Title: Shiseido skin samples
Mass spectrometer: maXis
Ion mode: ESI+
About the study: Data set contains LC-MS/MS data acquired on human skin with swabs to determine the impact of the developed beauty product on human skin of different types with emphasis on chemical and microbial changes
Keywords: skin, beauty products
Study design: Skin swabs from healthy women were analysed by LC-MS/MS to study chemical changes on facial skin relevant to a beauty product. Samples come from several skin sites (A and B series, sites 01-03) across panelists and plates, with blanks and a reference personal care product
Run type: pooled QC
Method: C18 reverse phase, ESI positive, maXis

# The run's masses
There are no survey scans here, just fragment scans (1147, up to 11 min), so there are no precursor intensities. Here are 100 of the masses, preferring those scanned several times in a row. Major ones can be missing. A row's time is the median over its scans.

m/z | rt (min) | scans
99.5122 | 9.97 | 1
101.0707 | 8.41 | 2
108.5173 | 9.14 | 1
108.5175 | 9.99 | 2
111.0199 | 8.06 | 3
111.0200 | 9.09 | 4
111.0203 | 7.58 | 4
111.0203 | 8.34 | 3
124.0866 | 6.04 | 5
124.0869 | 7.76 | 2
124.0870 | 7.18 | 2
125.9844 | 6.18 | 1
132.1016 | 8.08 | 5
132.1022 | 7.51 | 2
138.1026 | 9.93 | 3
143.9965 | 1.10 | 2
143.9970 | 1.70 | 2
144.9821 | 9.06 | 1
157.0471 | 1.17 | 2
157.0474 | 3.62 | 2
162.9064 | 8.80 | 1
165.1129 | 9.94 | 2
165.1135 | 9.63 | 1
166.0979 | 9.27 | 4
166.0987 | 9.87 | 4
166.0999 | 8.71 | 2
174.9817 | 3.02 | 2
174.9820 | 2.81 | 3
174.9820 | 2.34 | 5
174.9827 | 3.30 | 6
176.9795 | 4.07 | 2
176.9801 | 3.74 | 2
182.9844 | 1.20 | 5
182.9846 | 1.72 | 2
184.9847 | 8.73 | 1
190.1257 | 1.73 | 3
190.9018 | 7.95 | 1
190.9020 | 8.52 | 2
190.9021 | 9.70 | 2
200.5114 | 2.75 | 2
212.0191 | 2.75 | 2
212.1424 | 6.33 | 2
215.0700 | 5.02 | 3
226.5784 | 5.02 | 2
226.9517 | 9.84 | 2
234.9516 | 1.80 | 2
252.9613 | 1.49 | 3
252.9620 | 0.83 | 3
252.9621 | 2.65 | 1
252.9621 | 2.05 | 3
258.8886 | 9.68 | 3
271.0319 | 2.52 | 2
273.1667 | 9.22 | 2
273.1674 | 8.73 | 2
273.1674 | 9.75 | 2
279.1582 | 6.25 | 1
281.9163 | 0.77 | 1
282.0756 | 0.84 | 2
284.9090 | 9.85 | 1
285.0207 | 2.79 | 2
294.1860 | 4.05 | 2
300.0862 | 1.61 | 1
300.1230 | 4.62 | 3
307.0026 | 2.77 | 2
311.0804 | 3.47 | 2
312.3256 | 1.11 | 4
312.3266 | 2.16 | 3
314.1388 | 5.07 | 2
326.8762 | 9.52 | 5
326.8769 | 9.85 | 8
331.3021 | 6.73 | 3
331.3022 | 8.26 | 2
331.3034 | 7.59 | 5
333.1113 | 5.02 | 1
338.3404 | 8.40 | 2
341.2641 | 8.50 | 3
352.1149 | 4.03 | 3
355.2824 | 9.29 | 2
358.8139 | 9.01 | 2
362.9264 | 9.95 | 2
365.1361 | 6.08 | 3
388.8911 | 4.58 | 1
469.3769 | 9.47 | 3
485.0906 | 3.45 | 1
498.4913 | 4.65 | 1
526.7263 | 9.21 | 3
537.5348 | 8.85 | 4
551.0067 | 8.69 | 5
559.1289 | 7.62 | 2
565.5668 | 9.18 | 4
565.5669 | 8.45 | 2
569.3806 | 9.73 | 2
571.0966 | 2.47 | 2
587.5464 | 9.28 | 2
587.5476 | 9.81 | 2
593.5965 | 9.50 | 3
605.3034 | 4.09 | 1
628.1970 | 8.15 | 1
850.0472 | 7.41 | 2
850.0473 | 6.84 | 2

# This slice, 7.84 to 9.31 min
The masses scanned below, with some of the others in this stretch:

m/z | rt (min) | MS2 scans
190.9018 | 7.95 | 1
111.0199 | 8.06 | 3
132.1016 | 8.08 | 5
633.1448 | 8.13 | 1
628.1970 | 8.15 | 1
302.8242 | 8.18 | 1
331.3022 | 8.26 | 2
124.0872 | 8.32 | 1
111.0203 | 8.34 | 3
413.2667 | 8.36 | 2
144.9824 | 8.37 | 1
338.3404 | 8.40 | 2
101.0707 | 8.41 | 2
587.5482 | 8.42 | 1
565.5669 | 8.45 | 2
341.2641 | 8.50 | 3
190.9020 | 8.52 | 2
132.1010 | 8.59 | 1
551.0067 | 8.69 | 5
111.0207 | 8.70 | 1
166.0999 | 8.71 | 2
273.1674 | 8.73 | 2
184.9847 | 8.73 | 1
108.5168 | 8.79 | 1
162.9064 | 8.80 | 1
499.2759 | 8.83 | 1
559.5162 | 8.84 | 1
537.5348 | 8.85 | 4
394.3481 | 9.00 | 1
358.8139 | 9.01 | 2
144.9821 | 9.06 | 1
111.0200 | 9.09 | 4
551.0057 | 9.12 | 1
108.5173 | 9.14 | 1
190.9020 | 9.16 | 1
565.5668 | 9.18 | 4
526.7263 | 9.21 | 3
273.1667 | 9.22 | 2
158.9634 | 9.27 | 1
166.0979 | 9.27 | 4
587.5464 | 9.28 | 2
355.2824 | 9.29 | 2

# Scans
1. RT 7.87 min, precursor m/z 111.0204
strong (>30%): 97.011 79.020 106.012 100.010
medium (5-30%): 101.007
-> Ion formula probably C2H8O3P+. Some main peaks are unassigned, so the spectrum may be mixed.

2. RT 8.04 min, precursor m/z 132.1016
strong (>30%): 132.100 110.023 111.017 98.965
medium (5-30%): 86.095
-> Likely formula C6H13NO2 ([M+H]+, ion C6H14NO2+).

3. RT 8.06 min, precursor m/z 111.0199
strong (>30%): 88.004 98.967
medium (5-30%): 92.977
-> Ion formula probably C2H8O3P+. This scan alone may not settle the call.

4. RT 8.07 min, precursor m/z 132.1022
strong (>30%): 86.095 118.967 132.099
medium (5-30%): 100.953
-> Composition C6H14NO2+; not identified further.

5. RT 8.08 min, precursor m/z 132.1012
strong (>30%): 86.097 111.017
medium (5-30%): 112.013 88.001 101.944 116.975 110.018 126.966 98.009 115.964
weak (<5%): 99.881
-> Likely formula C6H13NO2 ([M+H]+, ion C6H14NO2+). Some main peaks are unassigned, so the spectrum may be mixed.

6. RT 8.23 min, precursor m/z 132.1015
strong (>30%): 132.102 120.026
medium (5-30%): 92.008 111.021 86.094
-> Ion formula probably C6H14NO2+.

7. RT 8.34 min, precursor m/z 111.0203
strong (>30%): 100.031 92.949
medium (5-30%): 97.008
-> Ion formula probably C2H8O3P+.

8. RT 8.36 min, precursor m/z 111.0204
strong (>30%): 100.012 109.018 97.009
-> Ion formula probably C2H8O3P+. Some main peaks are unassigned, so the spectrum may be mixed.

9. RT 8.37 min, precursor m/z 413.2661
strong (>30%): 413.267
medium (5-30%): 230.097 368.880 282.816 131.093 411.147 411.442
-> Ion formula probably C24H38NaO4+. This scan alone may not settle the call.

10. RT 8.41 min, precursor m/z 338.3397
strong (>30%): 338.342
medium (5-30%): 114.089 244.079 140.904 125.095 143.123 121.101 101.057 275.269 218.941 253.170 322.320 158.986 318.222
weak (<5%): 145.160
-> Composition C22H44NO+; not identified further. This scan alone may not settle the call.

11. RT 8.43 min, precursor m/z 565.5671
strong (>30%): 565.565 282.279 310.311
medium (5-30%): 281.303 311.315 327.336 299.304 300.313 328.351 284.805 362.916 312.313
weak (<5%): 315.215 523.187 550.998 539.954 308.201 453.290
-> [M+H]+ of C36H72N2O2; probably N-[2-(hexadecanoylamino)ethyl]octadecanamide, CCCCCCCCCCCCCCCCCC(=O)NCCNC(=O)CCCCCCCCCCCCCCC or a near isomer. Confidence 0.75.
Assigned peaks: 282.279: C18H36NO+; 299.304: C18H39N2O+; 310.311: C20H40NO+; 327.336: C20H43N2O+; 565.565: precursor

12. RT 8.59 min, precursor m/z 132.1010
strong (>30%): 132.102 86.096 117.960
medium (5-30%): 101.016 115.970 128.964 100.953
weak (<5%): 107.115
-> Likely formula C6H13NO2 ([M+H]+, ion C6H14NO2+).

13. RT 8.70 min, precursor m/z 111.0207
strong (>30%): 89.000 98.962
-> Ion formula probably C2H8O3P+. This scan alone may not settle the call.

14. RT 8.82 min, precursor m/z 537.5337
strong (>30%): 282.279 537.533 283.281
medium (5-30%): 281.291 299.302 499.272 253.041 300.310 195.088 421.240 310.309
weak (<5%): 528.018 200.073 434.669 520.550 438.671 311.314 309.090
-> [M+H]+ of C34H68N2O2; a weak lead is N-[2-(hexadecanoylamino)ethyl]hexadecanamide, CCCCCCCCCCCCCCCC(=O)NCCNC(=O)CCCCCCCCCCCCCCC or something close to it. This scan alone may not settle the call. Confidence 0.56.
Assigned peaks: 282.279: C18H36NO+; 310.309: C20H40NO+; 537.533: precursor

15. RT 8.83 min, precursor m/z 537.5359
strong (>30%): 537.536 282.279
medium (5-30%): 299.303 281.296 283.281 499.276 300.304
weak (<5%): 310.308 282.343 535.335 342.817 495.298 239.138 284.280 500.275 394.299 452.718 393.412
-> [M+H]+ of C34H68N2O2; a weak lead is N-[2-(hexadecanoylamino)ethyl]hexadecanamide, CCCCCCCCCCCCCCCC(=O)NCCNC(=O)CCCCCCCCCCCCCCC or something close to it. Confidence 0.65.
Assigned peaks: 281.296: C18H37N2+; 282.279: C18H36NO+; 299.303: C18H39N2O+; 310.308: C20H40NO+; 537.536: precursor

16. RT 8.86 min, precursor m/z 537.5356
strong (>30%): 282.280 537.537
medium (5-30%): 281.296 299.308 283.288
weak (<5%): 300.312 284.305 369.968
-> [M+H]+ of C34H68N2O2; a weak lead is N-[2-(hexadecanoylamino)ethyl]hexadecanamide, CCCCCCCCCCCCCCCC(=O)NCCNC(=O)CCCCCCCCCCCCCCC or something close to it. Confidence 0.68.
Assigned peaks: 281.296: C18H37N2+; 282.280: C18H36NO+; 299.308: C18H39N2O+; 537.537: precursor

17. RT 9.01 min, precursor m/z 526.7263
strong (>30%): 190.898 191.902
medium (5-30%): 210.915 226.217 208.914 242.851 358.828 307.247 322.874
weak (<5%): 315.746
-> Likely inorganic or metal-containing ion. This scan alone may not settle the call. Confidence 0.74.

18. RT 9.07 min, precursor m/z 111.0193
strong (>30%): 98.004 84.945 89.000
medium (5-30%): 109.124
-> Ion formula probably C2H8O3P+. This scan alone may not settle the call.

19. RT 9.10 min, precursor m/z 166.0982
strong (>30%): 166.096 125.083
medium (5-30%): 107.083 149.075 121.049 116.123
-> Ion formula probably C8H12N3O+. This scan alone may not settle the call.

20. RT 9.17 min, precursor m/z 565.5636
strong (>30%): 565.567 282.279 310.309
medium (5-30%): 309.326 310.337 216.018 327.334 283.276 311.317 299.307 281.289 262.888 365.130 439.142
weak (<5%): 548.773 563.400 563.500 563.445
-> [M+H]+ of C36H72N2O2; probably N-[2-(hexadecanoylamino)ethyl]octadecanamide, CCCCCCCCCCCCCCCCCC(=O)NCCNC(=O)CCCCCCCCCCCCCCC or a near isomer. Confidence 0.71.
Assigned peaks: 282.279: C18H36NO+; 283.276: C17H35N2O+; 299.307: C18H39N2O+; 309.326: C20H41N2+; 310.309: C20H40NO+; 327.334: C20H43N2O+; 565.567: precursor

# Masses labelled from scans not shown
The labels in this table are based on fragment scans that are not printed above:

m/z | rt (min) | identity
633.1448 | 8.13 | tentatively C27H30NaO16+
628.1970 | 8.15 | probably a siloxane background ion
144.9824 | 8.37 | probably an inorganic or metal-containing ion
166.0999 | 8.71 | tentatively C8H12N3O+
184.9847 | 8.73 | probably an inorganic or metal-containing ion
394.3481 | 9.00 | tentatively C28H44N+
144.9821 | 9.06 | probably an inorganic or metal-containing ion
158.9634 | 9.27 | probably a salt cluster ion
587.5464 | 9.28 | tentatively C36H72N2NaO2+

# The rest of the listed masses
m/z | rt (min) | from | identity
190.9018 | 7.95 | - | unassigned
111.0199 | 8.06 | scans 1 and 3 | tentatively C2H8O3P+ (the spectrum may be mixed)
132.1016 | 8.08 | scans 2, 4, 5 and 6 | probably C6H13NO2 [M+H]+
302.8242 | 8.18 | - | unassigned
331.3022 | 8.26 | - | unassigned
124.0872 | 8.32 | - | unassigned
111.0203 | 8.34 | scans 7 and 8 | tentatively C2H8O3P+
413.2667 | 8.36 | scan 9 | tentatively C24H38NaO4+
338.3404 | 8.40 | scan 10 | probably C22H44NO+
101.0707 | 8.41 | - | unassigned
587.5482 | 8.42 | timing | probably [M+Na]+ of the molecule that gives 565.5669 (likely N-[2-(hexadecanoylamino)ethyl]octadecanamide or an isomer), usually a lab contaminant
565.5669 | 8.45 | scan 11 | likely N-[2-(hexadecanoylamino)ethyl]octadecanamide or an isomer, C36H72N2O2 [M+H]+, usually a lab contaminant
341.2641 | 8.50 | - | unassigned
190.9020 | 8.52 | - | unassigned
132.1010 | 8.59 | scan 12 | probably C6H13NO2 [M+H]+
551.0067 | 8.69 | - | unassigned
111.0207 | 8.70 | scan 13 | tentatively C2H8O3P+
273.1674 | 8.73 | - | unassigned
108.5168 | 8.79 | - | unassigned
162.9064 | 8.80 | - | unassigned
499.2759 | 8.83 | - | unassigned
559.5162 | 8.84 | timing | probably [M+Na]+ of the molecule that gives 537.5348 (tentatively N-[2-(hexadecanoylamino)ethyl]hexadecanamide or an isomer), usually a lab contaminant
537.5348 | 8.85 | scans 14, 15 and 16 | tentatively N-[2-(hexadecanoylamino)ethyl]hexadecanamide or an isomer, C34H68N2O2 [M+H]+, usually a lab contaminant
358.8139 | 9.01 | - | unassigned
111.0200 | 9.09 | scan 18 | tentatively C2H8O3P+
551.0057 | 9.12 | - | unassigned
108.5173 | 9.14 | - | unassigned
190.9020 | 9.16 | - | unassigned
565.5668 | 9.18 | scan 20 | likely N-[2-(hexadecanoylamino)ethyl]octadecanamide or an isomer, C36H72N2O2 [M+H]+, usually a lab contaminant
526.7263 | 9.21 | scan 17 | probably an inorganic or metal-containing ion
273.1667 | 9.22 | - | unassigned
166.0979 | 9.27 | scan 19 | tentatively C8H12N3O+
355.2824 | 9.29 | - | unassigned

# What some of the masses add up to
- At 8.45 min, 2 masses probably come from one molecule, likely N-[2-(hexadecanoylamino)ethyl]octadecanamide or an isomer (C36H72N2O2), usually a lab contaminant: 565.5669 [M+H]+ and 587.5482 [M+Na]+.
- At 8.85 min, 2 masses probably come from one molecule, tentatively N-[2-(hexadecanoylamino)ethyl]hexadecanamide or an isomer (C34H68N2O2), usually a lab contaminant: 537.5348 [M+H]+ and 559.5162 [M+Na]+.